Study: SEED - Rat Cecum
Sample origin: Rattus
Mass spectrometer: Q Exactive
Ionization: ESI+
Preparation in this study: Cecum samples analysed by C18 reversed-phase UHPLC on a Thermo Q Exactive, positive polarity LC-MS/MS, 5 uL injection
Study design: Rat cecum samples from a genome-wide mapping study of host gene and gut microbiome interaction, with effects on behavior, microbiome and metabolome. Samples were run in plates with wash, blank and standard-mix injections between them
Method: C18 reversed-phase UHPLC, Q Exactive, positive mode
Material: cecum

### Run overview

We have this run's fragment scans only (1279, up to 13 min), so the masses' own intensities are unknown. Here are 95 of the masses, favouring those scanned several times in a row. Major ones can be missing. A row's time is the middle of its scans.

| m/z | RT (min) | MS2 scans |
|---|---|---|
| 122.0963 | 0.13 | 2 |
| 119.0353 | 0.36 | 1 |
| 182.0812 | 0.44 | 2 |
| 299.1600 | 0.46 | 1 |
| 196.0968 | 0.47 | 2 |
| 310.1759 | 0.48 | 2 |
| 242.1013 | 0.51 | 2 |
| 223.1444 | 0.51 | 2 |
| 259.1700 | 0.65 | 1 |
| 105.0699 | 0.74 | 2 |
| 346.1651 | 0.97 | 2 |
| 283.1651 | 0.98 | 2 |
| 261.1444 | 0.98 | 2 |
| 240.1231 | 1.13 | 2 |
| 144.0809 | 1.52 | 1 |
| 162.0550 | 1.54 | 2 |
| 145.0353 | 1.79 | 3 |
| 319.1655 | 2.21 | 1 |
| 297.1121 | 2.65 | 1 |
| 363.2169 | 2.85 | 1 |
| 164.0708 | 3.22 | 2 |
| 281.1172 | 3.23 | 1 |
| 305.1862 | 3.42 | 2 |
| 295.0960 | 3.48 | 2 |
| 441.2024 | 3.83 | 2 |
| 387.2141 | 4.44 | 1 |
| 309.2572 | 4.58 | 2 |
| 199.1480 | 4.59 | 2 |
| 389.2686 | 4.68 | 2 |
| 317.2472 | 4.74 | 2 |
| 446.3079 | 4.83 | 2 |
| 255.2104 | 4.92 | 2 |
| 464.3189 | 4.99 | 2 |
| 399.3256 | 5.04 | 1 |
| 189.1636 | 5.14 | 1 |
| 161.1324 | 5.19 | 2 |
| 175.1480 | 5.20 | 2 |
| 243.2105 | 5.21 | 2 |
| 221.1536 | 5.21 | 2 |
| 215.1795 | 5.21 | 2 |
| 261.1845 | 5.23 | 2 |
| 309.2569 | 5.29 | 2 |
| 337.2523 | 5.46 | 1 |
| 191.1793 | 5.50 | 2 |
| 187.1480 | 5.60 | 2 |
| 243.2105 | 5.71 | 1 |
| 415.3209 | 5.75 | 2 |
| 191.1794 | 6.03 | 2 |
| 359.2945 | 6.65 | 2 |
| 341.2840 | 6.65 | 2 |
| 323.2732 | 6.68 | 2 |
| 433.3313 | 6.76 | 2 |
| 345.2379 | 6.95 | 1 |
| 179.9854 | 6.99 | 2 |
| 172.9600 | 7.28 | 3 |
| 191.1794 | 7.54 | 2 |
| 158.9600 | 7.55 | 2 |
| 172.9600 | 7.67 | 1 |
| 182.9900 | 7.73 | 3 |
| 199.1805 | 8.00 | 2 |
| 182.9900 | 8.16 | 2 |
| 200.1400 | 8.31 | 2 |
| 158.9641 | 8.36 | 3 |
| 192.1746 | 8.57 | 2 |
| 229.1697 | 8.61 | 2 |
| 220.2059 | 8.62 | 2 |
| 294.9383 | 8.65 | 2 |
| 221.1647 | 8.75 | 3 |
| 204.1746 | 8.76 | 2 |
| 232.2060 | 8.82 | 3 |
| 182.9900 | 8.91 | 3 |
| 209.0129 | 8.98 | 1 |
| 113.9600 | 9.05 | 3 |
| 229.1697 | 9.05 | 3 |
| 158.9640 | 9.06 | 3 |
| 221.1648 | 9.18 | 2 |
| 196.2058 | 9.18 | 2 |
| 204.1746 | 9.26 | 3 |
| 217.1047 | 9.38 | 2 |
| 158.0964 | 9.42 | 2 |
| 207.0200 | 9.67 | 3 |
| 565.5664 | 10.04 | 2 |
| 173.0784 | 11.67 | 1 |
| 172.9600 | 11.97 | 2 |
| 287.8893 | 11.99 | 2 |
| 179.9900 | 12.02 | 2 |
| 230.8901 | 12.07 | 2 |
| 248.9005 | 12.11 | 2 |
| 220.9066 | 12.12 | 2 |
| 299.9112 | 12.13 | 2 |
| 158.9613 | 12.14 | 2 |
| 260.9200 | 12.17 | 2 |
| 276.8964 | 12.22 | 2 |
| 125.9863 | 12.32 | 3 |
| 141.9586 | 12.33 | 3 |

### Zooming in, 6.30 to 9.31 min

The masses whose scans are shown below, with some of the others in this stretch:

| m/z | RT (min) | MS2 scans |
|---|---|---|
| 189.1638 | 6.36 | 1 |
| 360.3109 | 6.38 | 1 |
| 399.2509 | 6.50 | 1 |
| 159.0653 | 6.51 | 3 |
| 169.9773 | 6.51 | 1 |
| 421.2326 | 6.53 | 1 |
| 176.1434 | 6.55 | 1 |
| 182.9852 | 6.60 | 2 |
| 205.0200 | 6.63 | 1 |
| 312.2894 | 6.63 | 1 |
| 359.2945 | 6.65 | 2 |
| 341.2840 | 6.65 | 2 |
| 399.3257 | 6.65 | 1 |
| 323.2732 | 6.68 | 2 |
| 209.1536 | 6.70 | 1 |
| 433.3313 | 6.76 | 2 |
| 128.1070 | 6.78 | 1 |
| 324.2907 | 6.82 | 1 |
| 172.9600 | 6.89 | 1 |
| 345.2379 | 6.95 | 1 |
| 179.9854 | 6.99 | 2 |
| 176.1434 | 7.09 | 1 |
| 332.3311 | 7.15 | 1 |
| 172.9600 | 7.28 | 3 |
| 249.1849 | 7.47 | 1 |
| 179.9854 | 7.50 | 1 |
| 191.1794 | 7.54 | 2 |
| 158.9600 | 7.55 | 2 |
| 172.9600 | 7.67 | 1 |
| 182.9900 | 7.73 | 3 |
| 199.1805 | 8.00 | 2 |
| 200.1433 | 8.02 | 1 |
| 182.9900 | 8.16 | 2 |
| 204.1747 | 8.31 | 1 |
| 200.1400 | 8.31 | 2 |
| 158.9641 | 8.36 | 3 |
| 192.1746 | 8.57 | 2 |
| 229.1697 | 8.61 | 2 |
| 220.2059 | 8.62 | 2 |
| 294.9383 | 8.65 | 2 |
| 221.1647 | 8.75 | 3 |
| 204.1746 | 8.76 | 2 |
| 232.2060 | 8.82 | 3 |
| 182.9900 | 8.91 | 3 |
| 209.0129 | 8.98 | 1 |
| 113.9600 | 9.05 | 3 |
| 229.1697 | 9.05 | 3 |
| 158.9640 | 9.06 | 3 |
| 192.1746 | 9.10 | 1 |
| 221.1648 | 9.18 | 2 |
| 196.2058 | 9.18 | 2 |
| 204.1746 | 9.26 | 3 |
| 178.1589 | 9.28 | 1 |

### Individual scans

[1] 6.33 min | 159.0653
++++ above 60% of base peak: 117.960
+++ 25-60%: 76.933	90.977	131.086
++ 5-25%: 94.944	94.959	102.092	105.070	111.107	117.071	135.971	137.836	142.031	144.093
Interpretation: Likely inorganic or metal-containing ion. This scan alone may not settle the call. Confidence 0.78.

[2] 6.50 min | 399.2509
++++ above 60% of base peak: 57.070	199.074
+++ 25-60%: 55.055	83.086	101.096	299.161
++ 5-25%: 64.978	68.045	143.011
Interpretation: Tri(butoxyethyl)phosphate, CCCCOCCOP(=O)(OCCOCCCC)OCCOCCCC; C18H39O7P, [M+H]+. No standard was run. Confidence 0.96.
Chance of each structure for C18H39O7P [M+H]+:
  Tri(butoxyethyl)phosphate, CCCCOCCOP(=O)(OCCOCCCC)OCCOCCCC (96%)
  something else (4%)
Fragment ions:
  55.055: C4H7+
  57.070: C4H9+ (*CCCC)
  83.086: C6H11+
  101.096: C6H13O+ (*CCOCCCC)
  143.011: C2H8O5P+
  199.074: C6H16O5P+
  299.161: C12H28O6P+ (*OP(=O)(OCCOCCCC)OCCOCCCC)

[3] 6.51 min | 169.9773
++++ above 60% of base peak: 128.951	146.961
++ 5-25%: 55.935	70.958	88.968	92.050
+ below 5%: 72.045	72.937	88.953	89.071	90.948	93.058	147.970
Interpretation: Likely inorganic or metal-containing ion. Confidence 0.80.

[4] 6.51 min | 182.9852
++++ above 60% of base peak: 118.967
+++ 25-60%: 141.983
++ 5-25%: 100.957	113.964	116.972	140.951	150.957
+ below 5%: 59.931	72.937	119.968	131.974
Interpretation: Likely inorganic or metal-containing ion. Confidence 0.80.

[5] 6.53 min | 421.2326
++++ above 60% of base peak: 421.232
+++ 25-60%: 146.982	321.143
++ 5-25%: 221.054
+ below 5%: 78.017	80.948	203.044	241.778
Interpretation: Appears at about the same time as scan 2, and together they fit one molecule, C18H39O7P, as [M+H]+ there and [M+Na]+ here. That would make the ion C18H39NaO7P+.
Chance of each structure for C18H39O7P [M+Na]+:
  Tri(butoxyethyl)phosphate, CCCCOCCOP(=O)(OCCOCCCC)OCCOCCCC (17%)
  something else (83%)
Fragment ions:
  146.982: C2H5NaO4P+
  203.044: C6H13NaO4P+
  221.054: C6H15NaO5P+
  321.143: C12H27NaO6P+ (C6H12O lost)
  421.232: precursor

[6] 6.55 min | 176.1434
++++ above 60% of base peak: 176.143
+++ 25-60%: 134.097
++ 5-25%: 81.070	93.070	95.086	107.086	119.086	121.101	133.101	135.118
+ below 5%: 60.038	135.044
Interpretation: Composition C12H18N+; not identified further. Confidence 0.99.
Fragment ions:
  81.070: C6H9+ (C6H9N lost)
  93.070: C7H9+ (C5H9N lost)
  95.086: C7H11+ (C5H7N lost)
  107.086: C8H11+ (C4H7N lost)
  119.086: C9H11+ (C3H7N lost)
  121.101: C9H13+ (C3H5N lost)
  133.101: C10H13+ (C2H5N lost)
  134.097: C9H12N+ (C3H6 lost)
  135.118: C10H15+ (C2H3N lost)
  176.143: precursor

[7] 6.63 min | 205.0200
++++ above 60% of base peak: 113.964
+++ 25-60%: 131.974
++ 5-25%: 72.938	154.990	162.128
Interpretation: Likely inorganic or metal-containing ion. Confidence 0.80.

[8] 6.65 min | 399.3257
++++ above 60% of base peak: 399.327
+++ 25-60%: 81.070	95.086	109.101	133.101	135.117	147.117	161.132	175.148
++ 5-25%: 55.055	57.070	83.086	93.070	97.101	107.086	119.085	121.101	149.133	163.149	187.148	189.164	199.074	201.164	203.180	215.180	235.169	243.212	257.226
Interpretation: Composition C27H43O2+; not identified further. Confidence 1.00.
Fragment ions:
  55.055: C4H7+
  57.070: C4H9+
  81.070: C6H9+
  83.086: C6H11+
  93.070: C7H9+
  95.086: C7H11+
  97.101: C7H13+
  107.086: C8H11+
  109.101: C8H13+
  119.085: C9H11+
  121.101: C9H13+
  133.101: C10H13+
  135.117: C10H15+
  147.117: C11H15+
  149.133: C11H17+
  161.132: C12H17+
  163.149: C12H19+
  175.148: C13H19+
  187.148: C14H19+
  189.164: C14H21+
  201.164: C15H21+ (C12H22O2 lost)
  203.180: C15H23+ (C12H20O2 lost)
  215.180: C16H23+ (C11H20O2 lost)
  235.169: C15H23O2+ (C12H20 lost)
  243.212: C18H27+ (C9H16O2 lost)
  257.226: C19H29+ (C8H14O2 lost)
  399.327: precursor

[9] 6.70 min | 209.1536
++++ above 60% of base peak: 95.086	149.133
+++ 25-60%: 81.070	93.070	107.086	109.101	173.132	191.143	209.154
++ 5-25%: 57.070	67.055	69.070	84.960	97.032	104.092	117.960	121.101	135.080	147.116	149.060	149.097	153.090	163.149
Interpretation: Composition C13H21O2+; not identified further. Confidence 1.00.
Fragment ions:
  57.070: C4H9+ (C9H12O2 lost)
  67.055: C5H7+ (C8H14O2 lost)
  69.070: C5H9+ (C8H12O2 lost)
  81.070: C6H9+ (C7H12O2 lost)
  93.070: C7H9+ (C6H12O2 lost)
  95.086: C7H11+ (C6H10O2 lost)
  107.086: C8H11+ (C5H10O2 lost)
  109.101: C8H13+ (C5H8O2 lost)
  121.101: C9H13+ (C4H8O2 lost)
  135.080: C9H11O+ (C4H10O lost)
  149.097: C10H13O+ (C3H8O lost)
  149.133: C11H17+ (C2H4O2 lost)
  153.090: C9H13O2+ (C4H8 lost)
  163.149: C12H19+ (CH2O2 lost)
  173.132: C13H17+ (2 H2O lost)
  191.143: C13H19O+ (H2O lost)
  209.154: precursor

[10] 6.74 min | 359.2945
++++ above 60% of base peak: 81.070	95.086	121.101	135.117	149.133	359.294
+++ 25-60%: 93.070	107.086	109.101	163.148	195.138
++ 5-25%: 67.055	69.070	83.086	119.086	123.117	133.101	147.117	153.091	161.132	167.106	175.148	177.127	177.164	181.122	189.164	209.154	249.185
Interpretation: [M+H-H2O]+, C24H40O3, CC(CCC(=O)O)C1CCC2C3CCC4CC(O)CCC4(C)C3CCC12C, Lithocholic acid [level 2].
Fragment ions:
  67.055: C5H7+
  69.070: C5H9+
  81.070: C6H9+
  83.086: C6H11+
  93.070: C7H9+
  95.086: C7H11+
  107.086: C8H11+
  109.101: C8H13+
  119.086: C9H11+
  121.101: C9H13+
  123.117: C9H15+
  133.101: C10H13+
  135.117: C10H15+
  147.117: C11H15+
  149.133: C11H17+
  153.091: C9H13O2+
  161.132: C12H17+ (C12H22O2 lost)
  163.148: C12H19+ (C12H20O2 lost)
  167.106: C10H15O2+ (C14H24 lost)
  175.148: C13H19+ (C11H20O2 lost)
  177.127: C12H17O+ (C12H22O lost)
  177.164: C13H21+ (C11H18O2 lost)
  181.122: C11H17O2+ (C13H22 lost)
  189.164: C14H21+ (C10H18O2 lost)
  195.138: C12H19O2+ (C12H20 lost)
  209.154: C13H21O2+ (C11H18 lost)
  249.185: C16H25O2+ (C8H14 lost)
  359.294: precursor

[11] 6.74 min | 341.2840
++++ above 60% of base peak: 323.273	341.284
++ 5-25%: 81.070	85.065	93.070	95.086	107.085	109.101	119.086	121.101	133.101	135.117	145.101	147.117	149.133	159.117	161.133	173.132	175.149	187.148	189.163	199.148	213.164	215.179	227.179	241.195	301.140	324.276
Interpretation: Composition C24H37O+; not identified further. Confidence 1.00.
Chance of each structure:
  CC(CCC=O)C1CCC2C3CCC4CC(O)CCC4(C)C3=CCC12C as [M+H-H2O]+ (4%)
  CC(=O)CCCC1CCC2C3CC=C4CC(O)CCC4(C)C3CCC12C as [M+H-H2O]+ (3%)
  Lithocholic acid, CC(CCC(=O)O)C1CCC2C3CCC4CC(O)CCC4(C)C3CCC12C as [M+H-2H2O]+ (3%)
  something else (90%)
Fragment ions:
  81.070: C6H9+
  85.065: C5H9O+
  93.070: C7H9+
  95.086: C7H11+
  107.085: C8H11+
  109.101: C8H13+
  119.086: C9H11+
  121.101: C9H13+
  133.101: C10H13+
  135.117: C10H15+
  145.101: C11H13+ (C13H24O lost)
  147.117: C11H15+ (C13H22O lost)
  149.133: C11H17+ (C13H20O lost)
  159.117: C12H15+ (C12H22O lost)
  161.133: C12H17+ (C12H20O lost)
  173.132: C13H17+ (C11H20O lost)
  175.149: C13H19+ (C11H18O lost)
  187.148: C14H19+ (C10H18O lost)
  189.163: C14H21+ (C10H16O lost)
  199.148: C15H19+ (C9H18O lost)
  213.164: C16H21+ (C8H16O lost)
  215.179: C16H23+ (C8H14O lost)
  227.179: C17H23+ (C7H14O lost)
  241.195: C18H25+ (C6H12O lost)
  323.273: C24H35+ (H2O lost)
  341.284: precursor

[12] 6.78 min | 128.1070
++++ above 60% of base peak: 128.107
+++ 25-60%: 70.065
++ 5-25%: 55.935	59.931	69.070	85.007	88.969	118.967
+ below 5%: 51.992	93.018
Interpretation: Composition C7H14NO+; not identified further. Confidence 0.96.
Fragment ions:
  69.070: C5H9+ (C2H5NO lost)
  70.065: C4H8N+ (C3H6O lost)
  128.107: precursor

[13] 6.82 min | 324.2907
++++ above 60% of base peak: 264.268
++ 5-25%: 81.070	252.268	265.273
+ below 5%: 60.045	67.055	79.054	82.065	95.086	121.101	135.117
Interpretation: Composition C20H38NO2+; not identified further. Confidence 1.00.
Fragment ions:
  81.070: C6H9+
  82.065: C5H8N+
  121.101: C9H13+
  135.117: C10H15+ (C10H23NO2 lost)
  264.268: C18H34N+ (C2H4O2 lost)

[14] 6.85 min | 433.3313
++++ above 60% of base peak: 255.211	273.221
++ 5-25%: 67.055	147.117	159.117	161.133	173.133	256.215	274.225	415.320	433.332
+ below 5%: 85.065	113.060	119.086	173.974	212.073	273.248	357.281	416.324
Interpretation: Composition C27H45O4+; not identified further. Confidence 1.00.
Fragment ions:
  67.055: C5H7+
  113.060: C6H9O2+
  147.117: C11H15+
  159.117: C12H15+
  161.133: C12H17+
  173.133: C13H17+
  255.211: C19H27+ (C8H18O4 lost)
  273.221: C19H29O+ (C8H16O3 lost)
  415.320: C27H43O3+ (H2O lost)
  433.332: precursor

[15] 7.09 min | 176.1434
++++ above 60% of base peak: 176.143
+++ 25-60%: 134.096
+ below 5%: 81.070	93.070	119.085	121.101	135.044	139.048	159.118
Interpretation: Composition C12H18N+; not identified further. Confidence 0.99.
Fragment ions:
  81.070: C6H9+ (C6H9N lost)
  93.070: C7H9+ (C5H9N lost)
  119.085: C9H11+ (C3H7N lost)
  121.101: C9H13+ (C3H5N lost)
  134.096: C9H12N+ (C3H6 lost)
  159.118: C12H15+ (NH3 lost)
  176.143: precursor

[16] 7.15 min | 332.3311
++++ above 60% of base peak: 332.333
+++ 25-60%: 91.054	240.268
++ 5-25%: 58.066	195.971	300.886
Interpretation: Composition C23H42N+; not identified further. Confidence 1.00.
Fragment ions:
  58.066: C3H8N+
  91.054: C7H7+
  240.268: C16H34N+ (C7H8 lost)
  332.333: precursor

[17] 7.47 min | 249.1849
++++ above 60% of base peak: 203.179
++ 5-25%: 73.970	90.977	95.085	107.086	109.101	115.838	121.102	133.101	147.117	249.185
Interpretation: Composition C16H25O2+; not identified further. Confidence 1.00.
Fragment ions:
  95.085: C7H11+ (C9H14O2 lost)
  107.086: C8H11+ (C8H14O2 lost)
  109.101: C8H13+ (C8H12O2 lost)
  121.102: C9H13+ (C7H12O2 lost)
  133.101: C10H13+ (C6H12O2 lost)
  147.117: C11H15+ (C5H10O2 lost)
  203.179: C15H23+ (CH2O2 lost)
  249.185: precursor

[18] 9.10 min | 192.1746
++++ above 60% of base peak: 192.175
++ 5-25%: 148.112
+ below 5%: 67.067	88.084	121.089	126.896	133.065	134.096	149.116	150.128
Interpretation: Composition C13H22N+; not identified further. Confidence 1.00.
Fragment ions:
  134.096: C9H12N+ (C4H10 lost)
  148.112: C10H14N+ (C3H8 lost)
  150.128: C10H16N+ (C3H6 lost)
  192.175: precursor

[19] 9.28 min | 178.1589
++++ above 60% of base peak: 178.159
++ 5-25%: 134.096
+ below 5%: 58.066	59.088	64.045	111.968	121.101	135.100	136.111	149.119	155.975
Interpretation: Composition C12H20N+; not identified further. Confidence 0.96.
Fragment ions:
  58.066: C3H8N+ (C9H12 lost)
  121.101: C9H13+ (C3H7N lost)
  134.096: C9H12N+ (C3H8 lost)
  149.119: C10H15N+•
  178.159: precursor

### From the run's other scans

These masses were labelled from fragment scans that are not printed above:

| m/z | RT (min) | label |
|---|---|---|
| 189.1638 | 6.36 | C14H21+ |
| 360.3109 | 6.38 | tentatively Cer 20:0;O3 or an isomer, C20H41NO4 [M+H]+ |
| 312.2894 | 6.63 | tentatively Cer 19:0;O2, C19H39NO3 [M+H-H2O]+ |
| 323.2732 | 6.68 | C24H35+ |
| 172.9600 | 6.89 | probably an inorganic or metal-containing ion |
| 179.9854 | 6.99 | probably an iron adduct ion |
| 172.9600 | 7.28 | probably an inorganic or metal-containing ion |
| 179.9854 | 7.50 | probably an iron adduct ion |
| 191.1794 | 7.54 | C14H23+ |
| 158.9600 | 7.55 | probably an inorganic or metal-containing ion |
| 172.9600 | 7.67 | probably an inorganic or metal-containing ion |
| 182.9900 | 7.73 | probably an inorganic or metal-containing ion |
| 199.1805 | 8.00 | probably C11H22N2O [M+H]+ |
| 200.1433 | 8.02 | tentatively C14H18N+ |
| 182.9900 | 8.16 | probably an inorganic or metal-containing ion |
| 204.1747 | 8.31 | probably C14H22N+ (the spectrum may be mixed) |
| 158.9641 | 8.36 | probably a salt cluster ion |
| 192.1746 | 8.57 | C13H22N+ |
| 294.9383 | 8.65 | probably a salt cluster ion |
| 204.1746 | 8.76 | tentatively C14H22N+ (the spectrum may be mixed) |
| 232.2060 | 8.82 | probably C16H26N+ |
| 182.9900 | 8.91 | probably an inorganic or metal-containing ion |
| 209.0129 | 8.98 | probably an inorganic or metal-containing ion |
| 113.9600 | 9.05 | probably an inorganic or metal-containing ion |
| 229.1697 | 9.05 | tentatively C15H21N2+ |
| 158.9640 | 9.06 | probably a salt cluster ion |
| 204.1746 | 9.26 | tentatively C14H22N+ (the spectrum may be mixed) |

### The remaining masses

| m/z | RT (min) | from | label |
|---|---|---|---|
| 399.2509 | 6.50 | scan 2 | Tri(butoxyethyl)phosphate, C18H39O7P [M+H]+, usually a lab contaminant |
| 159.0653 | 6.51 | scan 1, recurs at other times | probably an inorganic or metal-containing ion (perhaps background, or a peak's tail) |
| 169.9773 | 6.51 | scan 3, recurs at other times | probably an inorganic or metal-containing ion (perhaps background, or a peak's tail) |
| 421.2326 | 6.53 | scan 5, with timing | probably [M+Na]+ of the molecule that gives 399.2509 (Tri(butoxyethyl)phosphate), usually a lab contaminant |
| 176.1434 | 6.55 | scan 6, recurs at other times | C12H18N+ (perhaps background, or a peak's tail) |
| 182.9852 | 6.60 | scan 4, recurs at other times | probably an inorganic or metal-containing ion (perhaps background, or a peak's tail) |
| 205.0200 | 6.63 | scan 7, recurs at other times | probably an inorganic or metal-containing ion (perhaps background, or a peak's tail) |
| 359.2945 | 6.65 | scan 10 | putatively Lithocholic acid, C24H40O3 [M+H-H2O]+ |
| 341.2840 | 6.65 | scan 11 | C24H37O+ |
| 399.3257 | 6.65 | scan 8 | C27H43O2+ |
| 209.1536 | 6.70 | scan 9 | C13H21O2+ |
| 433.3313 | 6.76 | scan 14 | C27H45O4+ |
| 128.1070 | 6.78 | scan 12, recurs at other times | C7H14NO+ (perhaps background, or a peak's tail) |
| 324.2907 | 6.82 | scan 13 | C20H38NO2+ |
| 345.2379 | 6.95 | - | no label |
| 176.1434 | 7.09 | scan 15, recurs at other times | C12H18N+ (perhaps background, or a peak's tail) |
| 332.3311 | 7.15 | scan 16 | C23H42N+ |
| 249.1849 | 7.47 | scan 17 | C16H25O2+ |
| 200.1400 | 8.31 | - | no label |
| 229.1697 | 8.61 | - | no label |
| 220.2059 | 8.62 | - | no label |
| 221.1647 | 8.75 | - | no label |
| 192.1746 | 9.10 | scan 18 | C13H22N+ |
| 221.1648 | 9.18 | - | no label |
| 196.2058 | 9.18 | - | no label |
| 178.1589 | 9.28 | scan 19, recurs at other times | C12H20N+ (perhaps background, or a peak's tail) |

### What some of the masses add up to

- At 6.50 min, 2 masses probably come from one molecule, Tri(butoxyethyl)phosphate (C18H39O7P), usually a lab contaminant: 399.2509 [M+H]+ and 421.2326 [M+Na]+.